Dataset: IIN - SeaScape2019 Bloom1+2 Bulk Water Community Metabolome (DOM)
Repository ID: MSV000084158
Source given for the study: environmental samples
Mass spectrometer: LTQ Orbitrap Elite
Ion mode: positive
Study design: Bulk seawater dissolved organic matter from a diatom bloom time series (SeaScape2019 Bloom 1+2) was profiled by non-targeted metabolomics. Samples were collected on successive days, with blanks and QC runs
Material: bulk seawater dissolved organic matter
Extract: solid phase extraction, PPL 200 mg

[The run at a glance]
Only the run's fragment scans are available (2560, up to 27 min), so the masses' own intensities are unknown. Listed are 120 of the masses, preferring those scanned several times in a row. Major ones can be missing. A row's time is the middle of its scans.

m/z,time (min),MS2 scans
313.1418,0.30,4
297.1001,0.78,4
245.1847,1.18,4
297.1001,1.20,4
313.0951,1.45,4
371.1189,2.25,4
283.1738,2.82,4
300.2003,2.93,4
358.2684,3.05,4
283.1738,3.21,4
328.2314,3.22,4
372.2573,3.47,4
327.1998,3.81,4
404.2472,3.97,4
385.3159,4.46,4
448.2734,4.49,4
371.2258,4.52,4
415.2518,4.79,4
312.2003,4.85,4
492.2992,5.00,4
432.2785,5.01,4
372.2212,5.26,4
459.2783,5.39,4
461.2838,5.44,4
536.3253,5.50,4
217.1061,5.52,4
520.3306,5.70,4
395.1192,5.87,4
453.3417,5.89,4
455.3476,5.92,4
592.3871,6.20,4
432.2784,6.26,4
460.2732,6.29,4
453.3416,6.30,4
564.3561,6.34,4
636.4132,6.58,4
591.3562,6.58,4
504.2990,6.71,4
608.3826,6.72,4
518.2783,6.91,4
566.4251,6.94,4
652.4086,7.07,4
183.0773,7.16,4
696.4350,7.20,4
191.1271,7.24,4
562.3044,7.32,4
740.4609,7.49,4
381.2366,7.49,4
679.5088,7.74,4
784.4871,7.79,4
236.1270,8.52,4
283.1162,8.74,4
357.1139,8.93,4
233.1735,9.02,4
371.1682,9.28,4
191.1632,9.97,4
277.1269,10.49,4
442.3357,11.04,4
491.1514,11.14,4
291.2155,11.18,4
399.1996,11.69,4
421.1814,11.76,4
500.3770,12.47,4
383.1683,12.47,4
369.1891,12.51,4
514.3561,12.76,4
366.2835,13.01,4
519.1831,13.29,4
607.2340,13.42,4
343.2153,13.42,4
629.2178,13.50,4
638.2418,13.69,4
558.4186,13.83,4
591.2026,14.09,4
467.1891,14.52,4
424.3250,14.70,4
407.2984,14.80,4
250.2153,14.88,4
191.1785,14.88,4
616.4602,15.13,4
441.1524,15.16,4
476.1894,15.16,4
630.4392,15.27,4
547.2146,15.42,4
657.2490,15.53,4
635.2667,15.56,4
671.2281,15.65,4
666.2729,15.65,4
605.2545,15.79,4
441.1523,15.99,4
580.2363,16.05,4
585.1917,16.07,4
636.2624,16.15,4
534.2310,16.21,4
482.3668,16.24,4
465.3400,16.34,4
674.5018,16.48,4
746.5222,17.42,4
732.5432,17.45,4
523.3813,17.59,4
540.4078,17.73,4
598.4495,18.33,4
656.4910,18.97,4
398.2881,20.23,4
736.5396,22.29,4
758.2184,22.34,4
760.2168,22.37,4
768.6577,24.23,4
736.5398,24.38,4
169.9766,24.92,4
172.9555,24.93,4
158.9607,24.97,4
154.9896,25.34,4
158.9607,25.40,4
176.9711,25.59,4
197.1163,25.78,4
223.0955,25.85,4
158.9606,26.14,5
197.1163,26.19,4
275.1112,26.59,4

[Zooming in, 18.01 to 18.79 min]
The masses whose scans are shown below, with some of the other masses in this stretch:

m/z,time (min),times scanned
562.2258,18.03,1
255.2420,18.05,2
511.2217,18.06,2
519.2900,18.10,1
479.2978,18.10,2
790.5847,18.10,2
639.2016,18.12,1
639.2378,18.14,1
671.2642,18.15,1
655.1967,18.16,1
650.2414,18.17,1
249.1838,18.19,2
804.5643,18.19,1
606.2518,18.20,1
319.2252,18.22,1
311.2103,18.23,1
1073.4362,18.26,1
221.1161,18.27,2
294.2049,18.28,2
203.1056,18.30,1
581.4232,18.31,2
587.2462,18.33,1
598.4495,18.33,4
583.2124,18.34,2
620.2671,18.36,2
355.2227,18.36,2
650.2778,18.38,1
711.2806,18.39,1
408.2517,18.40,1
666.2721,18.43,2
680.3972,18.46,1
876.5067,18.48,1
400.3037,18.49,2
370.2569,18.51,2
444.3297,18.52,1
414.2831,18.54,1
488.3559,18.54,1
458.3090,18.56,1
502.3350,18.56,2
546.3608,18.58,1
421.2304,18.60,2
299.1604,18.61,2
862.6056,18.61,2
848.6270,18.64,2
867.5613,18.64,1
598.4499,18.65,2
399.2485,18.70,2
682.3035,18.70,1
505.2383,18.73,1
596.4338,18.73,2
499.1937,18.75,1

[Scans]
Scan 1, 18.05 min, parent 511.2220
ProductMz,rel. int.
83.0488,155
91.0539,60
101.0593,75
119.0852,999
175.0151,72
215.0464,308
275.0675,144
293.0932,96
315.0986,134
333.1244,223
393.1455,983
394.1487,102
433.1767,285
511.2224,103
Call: Tentative composition C29H36O6P+. Estimated probability 0.78.
Peaks: 83.0488 = C5H7O+; 91.0539 = C7H7+; 101.0593 = C5H9O2+; 119.0852 = C9H11+; 175.0151 = C6H8O4P+; 215.0464 = C9H12O4P+; 275.0675 = C11H16O6P+; 293.0932 = C15H18O4P+; 315.0986 = C14H20O6P+; 333.1244 = C18H22O4P+; 393.1455 = C20H26O6P+; 433.1767 = C23H30O6P+; 511.2224 = precursor
Possible structures for C29H35O6P [M+H]+ (probability): CC(C)(c1ccccc1)c1ccc(OP2(=O)OCC(CO)(CO)CO2)c(C(C)(C)c2ccccc2)c1 (in silico) 10%; something else 90%

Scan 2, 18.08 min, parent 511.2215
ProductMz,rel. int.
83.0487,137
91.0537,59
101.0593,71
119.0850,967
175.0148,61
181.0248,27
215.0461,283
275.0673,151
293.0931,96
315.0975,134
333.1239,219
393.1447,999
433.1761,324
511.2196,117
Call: Tentative composition C29H36O6P+. Estimated probability 0.78.
Peaks: 83.0487 = C5H7O+; 91.0537 = C7H7+; 101.0593 = C5H9O2+; 119.0850 = C9H11+; 175.0148 = C6H8O4P+; 215.0461 = C9H12O4P+; 275.0673 = C11H16O6P+; 293.0931 = C15H18O4P+; 315.0975 = C14H20O6P+; 333.1239 = C18H22O4P+; 393.1447 = C20H26O6P+; 433.1761 = C23H30O6P+; 511.2196 = precursor
Possible structures for C29H35O6P [M+H]+ (probability): CC(C)(c1ccccc1)c1ccc(OP2(=O)OCC(CO)(CO)CO2)c(C(C)(C)c2ccccc2)c1 (in silico) 10%; something else 90%

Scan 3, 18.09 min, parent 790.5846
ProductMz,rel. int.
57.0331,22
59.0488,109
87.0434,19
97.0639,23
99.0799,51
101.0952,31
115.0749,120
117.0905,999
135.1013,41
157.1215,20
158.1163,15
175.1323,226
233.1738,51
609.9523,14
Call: Likely CC(O)COC(C)COC(C)COC(C)COC(C)COC(C)COC(C)COC(C)COC(C)COC(C)COC(C)COC(C)COC(C)CO (C39H80O14, [M+NH4]+). Estimated probability 0.75. Likely class: Organooxygen compounds.
Peaks: 59.0488 = C3H7O+; 99.0799 = C6H11O+; 115.0749 = C6H11O2+; 117.0905 = C6H13O2+; 135.1013 = C6H15O3+; 175.1323 = C9H19O3+; 233.1738 = C12H25O4+
Possible structures for C39H80O14 [M+NH4]+ (probability): CC(O)COC(C)COC(C)COC(C)COC(C)COC(C)COC(C)COC(C)COC(C)COC(C)COC(C)COC(C)COC(C)CO 75%; something else 25%

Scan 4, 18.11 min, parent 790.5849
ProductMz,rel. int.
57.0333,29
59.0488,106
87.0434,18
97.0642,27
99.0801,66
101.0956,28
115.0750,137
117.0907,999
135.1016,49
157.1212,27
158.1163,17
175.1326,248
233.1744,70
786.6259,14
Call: Likely CC(O)COC(C)COC(C)COC(C)COC(C)COC(C)COC(C)COC(C)COC(C)COC(C)COC(C)COC(C)COC(C)CO (C39H80O14, [M+NH4]+). Estimated probability 0.75. Likely class: Organooxygen compounds.
Peaks: 59.0488 = C3H7O+; 99.0801 = C6H11O+; 115.0750 = C6H11O2+; 117.0907 = C6H13O2+; 135.1016 = C6H15O3+; 175.1326 = C9H19O3+; 233.1744 = C12H25O4+
Possible structures for C39H80O14 [M+NH4]+ (probability): CC(O)COC(C)COC(C)COC(C)COC(C)COC(C)COC(C)COC(C)COC(C)COC(C)COC(C)COC(C)COC(C)CO 75%; something else 25%

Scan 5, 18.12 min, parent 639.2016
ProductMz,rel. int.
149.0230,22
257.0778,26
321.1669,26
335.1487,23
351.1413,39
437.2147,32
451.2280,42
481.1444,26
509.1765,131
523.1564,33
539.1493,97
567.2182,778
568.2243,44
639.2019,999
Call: C31H36NaO13+; most likely C31H36O13 as [M+Na]+. No structure assigned. Estimated probability 0.95.
Peaks: 351.1413 = C16H24NaO7+; 509.1765 = C26H30NaO9+; 523.1564 = C26H28NaO10+; 539.1493 = C26H28NaO11+; 567.2182 = C29H36NaO10+; 639.2019 = precursor

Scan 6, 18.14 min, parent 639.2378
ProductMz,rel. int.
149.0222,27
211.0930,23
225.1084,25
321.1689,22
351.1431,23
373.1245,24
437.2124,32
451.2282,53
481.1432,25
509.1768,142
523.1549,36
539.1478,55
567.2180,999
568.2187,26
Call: Tentative composition C32H40NaO12+. A better scan would help confirm this. Estimated probability 0.74.
Peaks: 509.1768 = C26H30NaO9+; 567.2180 = C29H36NaO10+

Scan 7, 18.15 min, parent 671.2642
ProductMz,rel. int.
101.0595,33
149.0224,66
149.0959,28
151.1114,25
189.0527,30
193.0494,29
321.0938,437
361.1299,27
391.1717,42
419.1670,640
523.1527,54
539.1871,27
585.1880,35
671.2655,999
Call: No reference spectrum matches. Formula: undetermined. Low-mass fragments fit 149.0224 C8H5O3+, 101.0595 C5H9O2+.

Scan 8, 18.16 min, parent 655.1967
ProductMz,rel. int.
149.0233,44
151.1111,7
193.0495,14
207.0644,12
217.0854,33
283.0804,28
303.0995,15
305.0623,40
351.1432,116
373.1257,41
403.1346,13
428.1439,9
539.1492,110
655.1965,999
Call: C31H36NaO14+; most likely C31H36O14 as [M+Na]+. No structure assigned. Estimated probability 0.94.
Peaks: 149.0233 = C8H5O3+; 151.1111 = C10H15O+; 193.0495 = C10H9O4+; 207.0644 = C11H11O4+; 217.0854 = C13H13O3+; 283.0804 = C13H15O7+; 305.0623 = C13H14NaO7+; 351.1432 = C18H23O7+; 373.1257 = C18H22NaO7+; 403.1346 = C19H24NaO8+; 539.1492 = C26H28NaO11+; 655.1965 = precursor

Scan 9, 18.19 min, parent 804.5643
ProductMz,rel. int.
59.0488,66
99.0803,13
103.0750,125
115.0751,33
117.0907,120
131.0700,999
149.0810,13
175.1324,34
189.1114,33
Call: C39H82NO15+; most likely C39H78O15 as [M+NH4]+. No structure assigned. Estimated probability 0.77.
Peaks: 59.0488 = C3H7O+; 103.0750 = C5H11O2+; 117.0907 = C6H13O2+; 131.0700 = C6H11O3+
Possible structures for C39H78O15 [M+NH4]+ (probability): CC(O)COC(C)COC(C)COC(C)COC(C)COC(C)COC(C)COC(C)COC(C)COC(C)COC(C)COC(C)COC(C)C(=O)O (in silico) 7%; CC(O)COC(C)COC(C)COC(C)COC(C)COC(C)COC(C)COC(C)COC(C)COC(C)COC(C)COC(C)COCCC(=O)O 6%; something else 87%

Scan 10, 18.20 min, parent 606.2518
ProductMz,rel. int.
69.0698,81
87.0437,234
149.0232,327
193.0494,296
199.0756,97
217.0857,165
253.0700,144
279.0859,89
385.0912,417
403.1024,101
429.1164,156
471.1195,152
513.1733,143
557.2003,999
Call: Tentative composition C30H40NO12+. Estimated probability 0.85.
Peaks: 69.0698 = C5H9+; 87.0437 = C4H7O2+; 149.0232 = C8H5O3+; 193.0494 = C10H9O4+; 199.0756 = C13H11O2+; 217.0857 = C13H13O3+; 253.0700 = C12H13O6+; 279.0859 = C14H15O6+; 385.0912 = C20H17O8+; 403.1024 = C20H19O9+; 429.1164 = C22H21O9+; 513.1733 = C27H29O10+; 557.2003 = C29H33O11+

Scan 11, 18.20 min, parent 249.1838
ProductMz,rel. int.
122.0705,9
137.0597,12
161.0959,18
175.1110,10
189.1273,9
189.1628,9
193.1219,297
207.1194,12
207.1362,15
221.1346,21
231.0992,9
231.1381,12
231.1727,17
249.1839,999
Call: Likely 3',5'-Bis(tert-butyl)-4'-hydroxyacetophenone, CC(=O)c1cc(C(C)(C)C)c(O)c(C(C)(C)C)c1 (C16H24O2, [M+H]+). Estimated probability 0.78.
Peaks: 137.0597 = C8H9O2+; 161.0959 = C11H13O+; 193.1219 = C12H17O2+ from *c1cc(C(C)=O)cc(C(C)(C)C)c1O; 231.1727 = C16H23O+; 249.1839 = precursor
Possible structures for C16H24O2 [M+H]+ (probability): 3',5'-Bis(tert-butyl)-4'-hydroxyacetophenone, CC(=O)c1cc(C(C)(C)C)c(O)c(C(C)(C)C)c1 78%; 1-(3,5-dibutyl-4-hydroxyphenyl)ethanone, CCCCc1cc(C(C)=O)cc(CCCC)c1O 4%; something else 18%

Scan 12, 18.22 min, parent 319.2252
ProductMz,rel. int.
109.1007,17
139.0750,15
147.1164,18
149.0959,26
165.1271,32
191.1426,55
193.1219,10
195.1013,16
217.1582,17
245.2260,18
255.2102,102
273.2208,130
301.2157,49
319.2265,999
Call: C20H31O3+; most likely C20H30O3 as [M+H]+. No structure assigned. Estimated probability 0.94. Likely class: Prenol lipids.
Peaks: 109.1007 = C8H13+; 139.0750 = C8H11O2+; 147.1164 = C11H15+; 149.0959 = C10H13O+; 165.1271 = C11H17O+; 191.1426 = C13H19O+; 193.1219 = C12H17O2+; 195.1013 = C11H15O3+; 217.1582 = C15H21O+; 245.2260 = C18H29+; 255.2102 = C19H27+; 273.2208 = C19H29O+; 301.2157 = C20H29O2+; 319.2265 = precursor

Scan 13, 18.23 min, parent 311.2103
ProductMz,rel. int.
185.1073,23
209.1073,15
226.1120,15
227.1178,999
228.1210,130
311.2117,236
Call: Composition C20H27N2O+; not identified further. Estimated probability 1.00. Likely class: Organonitrogen compounds.
Peaks: 227.1178 = C14H15N2O+; 311.2117 = precursor

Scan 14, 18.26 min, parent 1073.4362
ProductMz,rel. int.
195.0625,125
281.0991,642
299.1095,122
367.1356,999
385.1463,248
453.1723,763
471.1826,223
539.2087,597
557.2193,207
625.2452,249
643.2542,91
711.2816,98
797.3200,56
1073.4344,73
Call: C48H74NaO25+; most likely C48H74O25 as [M+Na]+. No structure assigned. Estimated probability 0.91.
Peaks: 195.0625 = C8H12NaO4+; 281.0991 = C12H18NaO6+; 299.1095 = C12H20NaO7+; 367.1356 = C16H24NaO8+; 385.1463 = C16H26NaO9+; 453.1723 = C20H30NaO10+; 471.1826 = C20H32NaO11+; 643.2542 = C28H44NaO15+; 1073.4344 = precursor
Possible structures for C48H74O25 [M+Na]+ (probability): CC(O)CC(=O)OC(C)CC(=O)OC(C)CC(=O)OC(C)CC(=O)OC(C)CC(=O)OC(C)CC(=O)OC(C)CC(=O)OC(C)CC(=O)OC(C)CC(=O)OC(C)CC(=O)OC(C)CC(=O)OC(C)CC(=O)O (in silico) 22%; something else 78%

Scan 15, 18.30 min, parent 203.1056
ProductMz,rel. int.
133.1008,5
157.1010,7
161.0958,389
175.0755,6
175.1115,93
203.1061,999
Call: Composition C13H15O2+; not identified further. Estimated probability 1.00.
Peaks: 161.0958 = C11H13O+; 175.1115 = C12H15O+; 203.1061 = precursor

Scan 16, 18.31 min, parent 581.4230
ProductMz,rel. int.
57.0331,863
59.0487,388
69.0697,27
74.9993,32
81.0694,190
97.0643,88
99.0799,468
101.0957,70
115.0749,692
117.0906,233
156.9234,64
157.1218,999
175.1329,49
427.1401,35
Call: C30H61O10+; most likely C30H60O10 as [M+H]+. No structure assigned. Estimated probability 0.73. Likely class: Organooxygen compounds.
Peaks: 57.0331 = C3H5O+; 59.0487 = C3H7O+; 81.0694 = C6H9+; 97.0643 = C6H9O+; 99.0799 = C6H11O+; 101.0957 = C6H13O+; 115.0749 = C6H11O2+; 117.0906 = C6H13O2+; 157.1218 = C9H17O2+; 175.1329 = C9H19O3+
Possible structures (probability): C=CCOCC(C)OCC(C)OCC(C)OCC(C)OCC(C)OCC(C)OCC(C)OCC(C)OCC(C)O as [M+H]+ (in silico) 9%; PPG (10), CC(O)COC(C)COC(C)COC(C)COC(C)COC(C)COC(C)COC(C)COC(C)COC(C)CO as [M+H-H2O]+ 9%; C=CCOC(C)COC(C)COC(C)COC(C)COC(C)COC(C)COC(C)COC(C)COC(C)CO as [M+H]+ (in silico) 5%; C=CCOCC(C)OCC(C)OCC(C)OCC(C)O as [2M+H]+ 5%; something else 72%

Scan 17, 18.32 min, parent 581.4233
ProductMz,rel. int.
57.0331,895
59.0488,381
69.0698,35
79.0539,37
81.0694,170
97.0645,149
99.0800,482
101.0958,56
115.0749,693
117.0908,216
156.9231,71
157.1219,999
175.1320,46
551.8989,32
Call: C30H61O10+; most likely C30H60O10 as [M+H]+. No structure assigned. Estimated probability 0.73. Likely class: Organooxygen compounds.
Peaks: 57.0331 = C3H5O+; 59.0488 = C3H7O+; 81.0694 = C6H9+; 97.0645 = C6H9O+; 99.0800 = C6H11O+; 101.0958 = C6H13O+; 115.0749 = C6H11O2+; 117.0908 = C6H13O2+; 157.1219 = C9H17O2+; 175.1320 = C9H19O3+
Possible structures (probability): C=CCOCC(C)OCC(C)OCC(C)OCC(C)OCC(C)OCC(C)OCC(C)OCC(C)OCC(C)O as [M+H]+ (in silico) 9%; PPG (10), CC(O)COC(C)COC(C)COC(C)COC(C)COC(C)COC(C)COC(C)COC(C)COC(C)CO as [M+H-H2O]+ 9%; C=CCOC(C)COC(C)COC(C)COC(C)COC(C)COC(C)COC(C)COC(C)COC(C)CO as [M+H]+ (in silico) 5%; C=CCOCC(C)OCC(C)OCC(C)OCC(C)O as [2M+H]+ 5%; something else 72%

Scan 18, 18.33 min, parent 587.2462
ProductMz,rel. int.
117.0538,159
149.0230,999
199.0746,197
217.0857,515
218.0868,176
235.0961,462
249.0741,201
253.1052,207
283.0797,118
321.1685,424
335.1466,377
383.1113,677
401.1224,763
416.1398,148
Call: Tentative composition C31H39O11+. Estimated probability 0.82.
Peaks: 117.0538 = C5H9O3+; 149.0230 = C8H5O3+; 199.0746 = C13H11O2+; 217.0857 = C13H13O3+; 235.0961 = C13H15O4+; 249.0741 = C13H13O5+; 283.0797 = C13H15O7+; 321.1685 = C18H25O5+; 383.1113 = C21H19O7+; 401.1224 = C21H21O8+

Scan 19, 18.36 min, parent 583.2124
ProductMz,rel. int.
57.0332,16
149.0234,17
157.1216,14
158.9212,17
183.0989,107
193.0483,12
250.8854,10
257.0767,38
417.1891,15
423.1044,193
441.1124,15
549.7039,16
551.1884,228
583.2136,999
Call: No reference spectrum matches. Formula: undetermined. Precursor loses CH4O to 551.1884. Low-mass fragments fit 157.1216 C9H17O2+, 57.0332 C3H5O+.

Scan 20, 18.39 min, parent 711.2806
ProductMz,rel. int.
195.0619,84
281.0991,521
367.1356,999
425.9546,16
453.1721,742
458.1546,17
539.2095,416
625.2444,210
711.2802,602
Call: Composition C32H48NaO16+; not identified further. Estimated probability 0.99.
Peaks: 195.0619 = C8H12NaO4+; 281.0991 = C12H18NaO6+; 367.1356 = C16H24NaO8+; 453.1721 = C20H30NaO10+; 625.2444 = C28H42NaO14+; 711.2802 = precursor

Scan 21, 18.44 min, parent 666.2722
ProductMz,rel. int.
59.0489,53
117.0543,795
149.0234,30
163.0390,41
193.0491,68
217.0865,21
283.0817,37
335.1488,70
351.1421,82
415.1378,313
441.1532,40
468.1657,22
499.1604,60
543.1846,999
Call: C32H44NO14+; most likely C32H40O14 as [M+NH4]+. No structure assigned. Estimated probability 0.75.
Peaks: 59.0489 = C3H7O+; 117.0543 = C5H9O3+; 163.0390 = C9H7O3+; 193.0491 = C10H9O4+; 335.1488 = C18H23O6+; 351.1421 = C18H23O7+; 415.1378 = C22H23O8+; 441.1532 = C24H25O8+

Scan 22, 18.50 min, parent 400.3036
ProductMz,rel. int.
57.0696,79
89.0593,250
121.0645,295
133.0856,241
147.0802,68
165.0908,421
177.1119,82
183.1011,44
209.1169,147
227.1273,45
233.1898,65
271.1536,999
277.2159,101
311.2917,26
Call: Likely Triton X-45(n=4), CC(C)(C)CC(C)(C)c1ccc(OCCOCCOCCOCCO)cc1 (C22H38O5, [M+NH4]+). Estimated probability 0.79. Likely class: Benzene and substituted derivatives.
Peaks: 57.0696 = C4H9+ from *C(C)(C)C; 121.0645 = C8H9O+; 147.0802 = C10H11O+; 165.0908 = C10H13O2+; 183.1011 = C10H15O3+; 209.1169 = C12H17O3+; 227.1273 = C12H19O4+; 271.1536 = C14H23O5+ from *c1ccc(OCCOCCOCCOCCO)cc1
Possible structures for C22H38O5 [M+NH4]+ (probability): Triton X-45(n=4), CC(C)(C)CC(C)(C)c1ccc(OCCOCCOCCOCCO)cc1 79%; something else 21%

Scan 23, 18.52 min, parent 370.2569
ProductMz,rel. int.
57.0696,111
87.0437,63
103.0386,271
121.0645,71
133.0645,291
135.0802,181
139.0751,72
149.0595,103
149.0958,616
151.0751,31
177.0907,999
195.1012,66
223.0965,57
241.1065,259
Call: C20H36NO5+; most likely C20H32O5 as [M+NH4]+. No structure assigned. Estimated probability 0.85.
Peaks: 57.0696 = C4H9+; 87.0437 = C4H7O2+; 103.0386 = C4H7O3+; 121.0645 = C8H9O+; 133.0645 = C9H9O+; 135.0802 = C9H11O+; 139.0751 = C8H11O2+; 149.0595 = C9H9O2+; 149.0958 = C10H13O+; 177.0907 = C11H13O2+; 195.1012 = C11H15O3+; 241.1065 = C12H17O5+
Possible structures for C20H32O5 [M+NH4]+ (probability): CC(C)(C)CC(C)(C)c1ccc(OCCOCCOCC(=O)O)cc1 (in silico) 13%; CCCCCC(C)(C)c1ccc(OCCOCCOCC(=O)O)cc1 10%; 2-[2-[2-(4-octylphenoxy)ethoxy]ethoxy]acetic acid, CCCCCCCCc1ccc(OCCOCCOCC(=O)O)cc1 3%; something else 74%

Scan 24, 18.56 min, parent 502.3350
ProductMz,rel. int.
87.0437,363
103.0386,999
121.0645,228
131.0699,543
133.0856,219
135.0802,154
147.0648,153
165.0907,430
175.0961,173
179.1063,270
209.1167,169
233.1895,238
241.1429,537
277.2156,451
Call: [M+NH4]+ of C26H44O8; best candidate, uncertain: CC(C)(C)CC(C)(C)c1ccc(OCCOCCOCCOCCOCCOCC(=O)O)cc1. Estimated probability 0.59.
Peaks: 87.0437 = C4H7O2+; 103.0386 = C4H7O3+; 121.0645 = C8H9O+; 131.0699 = C6H11O3+; 133.0856 = C6H13O3+; 135.0802 = C9H11O+; 147.0648 = C6H11O4+; 165.0907 = C10H13O2+; 175.0961 = C8H15O4+; 179.1063 = C11H15O2+; 209.1167 = C12H17O3+; 233.1895 = C16H25O+; 241.1429 = C13H21O4+; 277.2156 = C18H29O2+
Possible structures for C26H44O8 [M+NH4]+ (probability): CC(C)(C)CC(C)(C)c1ccc(OCCOCCOCCOCCOCCOCC(=O)O)cc1 59%; CCCCCCCCc1ccc(OCCOCCOCCOCCOCCOCC(=O)O)cc1 12%; CCCCCC(C)(C)c1ccc(OCCOCCOCCOCCOCCOCC(=O)O)cc1 3%; something else 26%

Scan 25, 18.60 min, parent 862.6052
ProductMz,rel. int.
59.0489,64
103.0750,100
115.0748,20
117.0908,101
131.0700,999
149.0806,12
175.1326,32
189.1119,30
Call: Tentative composition C42H88NO16+. Estimated probability 0.57.
Peaks: 59.0489 = C3H7O+; 103.0750 = C5H11O2+; 117.0908 = C6H13O2+; 131.0700 = C6H11O3+
Possible structures for C42H84O16 [M+NH4]+ (probability): CC(O)COC(C)COC(C)COC(C)COC(C)COC(C)COC(C)COC(C)COC(C)COC(C)COC(C)COC(C)COC(C)COC(C)C(=O)O (in silico) 8%; CC(O)COC(C)COC(C)COC(C)COC(C)COC(C)COC(C)COC(C)COC(C)COC(C)COC(C)COC(C)COC(C)COCCC(=O)O 5%; something else 87%

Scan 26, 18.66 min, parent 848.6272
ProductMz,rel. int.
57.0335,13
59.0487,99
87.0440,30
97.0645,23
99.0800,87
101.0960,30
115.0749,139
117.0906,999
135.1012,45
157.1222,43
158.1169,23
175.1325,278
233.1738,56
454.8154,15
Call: Likely CC(O)COC(C)COC(C)COC(C)COC(C)COC(C)COC(C)COC(C)COC(C)COC(C)COC(C)COC(C)COC(C)COC(C)CO (C42H86O15, [M+NH4]+). Estimated probability 0.77. Likely class: Organooxygen compounds.
Peaks: 59.0487 = C3H7O+; 99.0800 = C6H11O+; 115.0749 = C6H11O2+; 117.0906 = C6H13O2+; 135.1012 = C6H15O3+; 157.1222 = C9H17O2+; 175.1325 = C9H19O3+; 233.1738 = C12H25O4+
Possible structures for C42H86O15 [M+NH4]+ (probability): CC(O)COC(C)COC(C)COC(C)COC(C)COC(C)COC(C)COC(C)COC(C)COC(C)COC(C)COC(C)COC(C)COC(C)CO 77%; something else 23%

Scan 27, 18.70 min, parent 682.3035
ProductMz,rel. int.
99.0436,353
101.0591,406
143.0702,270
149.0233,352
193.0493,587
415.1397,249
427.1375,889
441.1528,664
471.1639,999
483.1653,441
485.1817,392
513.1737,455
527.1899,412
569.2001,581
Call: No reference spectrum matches. Formula: undetermined. Low-mass fragments fit 143.0702 C7H11O3+, 101.0591 C5H9O2+, 99.0436 C5H7O2+.

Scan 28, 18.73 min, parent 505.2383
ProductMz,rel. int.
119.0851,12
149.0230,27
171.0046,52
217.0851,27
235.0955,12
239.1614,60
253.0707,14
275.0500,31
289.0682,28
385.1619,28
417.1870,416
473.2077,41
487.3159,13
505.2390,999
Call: C25H38NaO9+; most likely C25H38O9 as [M+Na]+. No structure assigned. Estimated probability 0.95.
Peaks: 149.0230 = C8H5O3+; 217.0851 = C13H13O3+; 239.1614 = C12H24NaO3+; 289.0682 = C13H14NaO6+; 385.1619 = C20H26NaO6+; 417.1870 = C21H30NaO7+; 505.2390 = precursor

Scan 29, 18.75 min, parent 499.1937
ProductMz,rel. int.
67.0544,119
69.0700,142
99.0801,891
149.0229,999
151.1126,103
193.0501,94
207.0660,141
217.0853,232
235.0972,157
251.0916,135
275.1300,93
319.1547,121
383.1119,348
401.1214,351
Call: Tentative composition C27H31O9+. Estimated probability 0.67.
Peaks: 67.0544 = C5H7+; 69.0700 = C5H9+; 99.0801 = C6H11O+; 149.0229 = C8H5O3+; 217.0853 = C13H13O3+; 251.0916 = C13H15O5+; 383.1119 = C21H19O7+; 401.1214 = C21H21O8+

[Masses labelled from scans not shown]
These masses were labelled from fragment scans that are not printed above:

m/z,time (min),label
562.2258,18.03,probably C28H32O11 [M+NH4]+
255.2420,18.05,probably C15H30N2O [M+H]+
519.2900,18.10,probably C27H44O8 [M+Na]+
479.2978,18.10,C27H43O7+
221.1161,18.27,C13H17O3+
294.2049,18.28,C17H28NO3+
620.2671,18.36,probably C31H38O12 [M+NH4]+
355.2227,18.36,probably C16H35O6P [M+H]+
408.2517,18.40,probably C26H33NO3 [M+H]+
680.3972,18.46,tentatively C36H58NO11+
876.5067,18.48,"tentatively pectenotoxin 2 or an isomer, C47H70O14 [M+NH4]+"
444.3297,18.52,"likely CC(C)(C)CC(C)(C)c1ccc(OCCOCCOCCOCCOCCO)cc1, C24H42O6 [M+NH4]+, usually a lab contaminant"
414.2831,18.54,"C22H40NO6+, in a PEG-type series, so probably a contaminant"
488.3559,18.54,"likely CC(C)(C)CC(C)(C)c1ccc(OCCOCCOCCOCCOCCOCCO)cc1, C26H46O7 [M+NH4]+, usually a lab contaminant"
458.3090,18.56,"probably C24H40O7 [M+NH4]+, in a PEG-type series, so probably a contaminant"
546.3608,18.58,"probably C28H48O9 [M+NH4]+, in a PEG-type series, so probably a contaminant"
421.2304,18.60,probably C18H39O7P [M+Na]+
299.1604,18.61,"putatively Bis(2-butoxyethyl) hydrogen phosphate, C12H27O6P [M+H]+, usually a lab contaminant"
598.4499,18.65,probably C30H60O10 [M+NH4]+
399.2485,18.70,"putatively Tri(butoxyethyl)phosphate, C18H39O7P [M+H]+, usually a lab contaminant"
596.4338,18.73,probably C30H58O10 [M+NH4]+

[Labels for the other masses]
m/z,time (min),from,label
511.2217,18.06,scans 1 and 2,tentatively C29H36O6P+
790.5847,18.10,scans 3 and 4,"likely CC(O)COC(C)COC(C)COC(C)COC(C)COC(C)COC(C)COC(C)COC(C)COC(C)COC(C)COC(C)COC(C)CO, C39H80O14 [M+NH4]+, usually a lab contaminant"
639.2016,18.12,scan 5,probably C31H36O13 [M+Na]+
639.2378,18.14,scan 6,tentatively C32H40NaO12+
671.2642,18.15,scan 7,unknown
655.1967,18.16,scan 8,probably C31H36O14 [M+Na]+
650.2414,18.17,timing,probably [M+NH4]+ of the molecule that gives 655.1967 (C31H36O14)
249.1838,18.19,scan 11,"likely 3',5'-Bis(tert-butyl)-4'-hydroxyacetophenone, C16H24O2 [M+H]+, usually a lab contaminant"
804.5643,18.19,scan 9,probably C39H78O15 [M+NH4]+
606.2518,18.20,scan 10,tentatively C30H40NO12+
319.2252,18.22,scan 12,probably C20H30O3 [M+H]+
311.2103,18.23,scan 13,C20H27N2O+
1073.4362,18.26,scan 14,probably C48H74O25 [M+Na]+
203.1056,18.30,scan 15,C13H15O2+
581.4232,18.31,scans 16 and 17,probably C30H60O10 [M+H]+
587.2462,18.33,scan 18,tentatively C31H39O11+
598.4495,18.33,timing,probably [M+NH4]+ of the molecule that gives 581.4232 (C30H60O10)
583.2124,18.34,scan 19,unknown
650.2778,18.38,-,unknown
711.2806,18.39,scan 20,C32H48NaO16+
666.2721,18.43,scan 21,probably C32H40O14 [M+NH4]+
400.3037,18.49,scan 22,"likely Triton X-45(n=4), C22H38O5 [M+NH4]+, usually a lab contaminant"
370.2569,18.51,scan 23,"probably C20H32O5 [M+NH4]+, in a PEG-type series, so probably a contaminant"
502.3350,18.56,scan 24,"tentatively CC(C)(C)CC(C)(C)c1ccc(OCCOCCOCCOCCOCCOCC(=O)O)cc1, C26H44O8 [M+NH4]+, usually a lab contaminant"
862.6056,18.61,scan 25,tentatively C42H88NO16+
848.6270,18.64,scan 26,"likely CC(O)COC(C)COC(C)COC(C)COC(C)COC(C)COC(C)COC(C)COC(C)COC(C)COC(C)COC(C)COC(C)COC(C)CO, C42H86O15 [M+NH4]+, usually a lab contaminant"
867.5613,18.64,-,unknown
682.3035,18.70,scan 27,unknown
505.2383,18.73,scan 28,probably C25H38O9 [M+Na]+
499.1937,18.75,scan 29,tentatively C27H31O9+

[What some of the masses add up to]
- At 18.16 min, 2 masses probably come from one molecule, C31H36O14: 655.1967 [M+Na]+ and 650.2414 [M+NH4]+.
- At 18.31 min, 2 masses probably come from one molecule, C30H60O10: 581.4232 [M+H]+ and 598.4495 [M+NH4]+.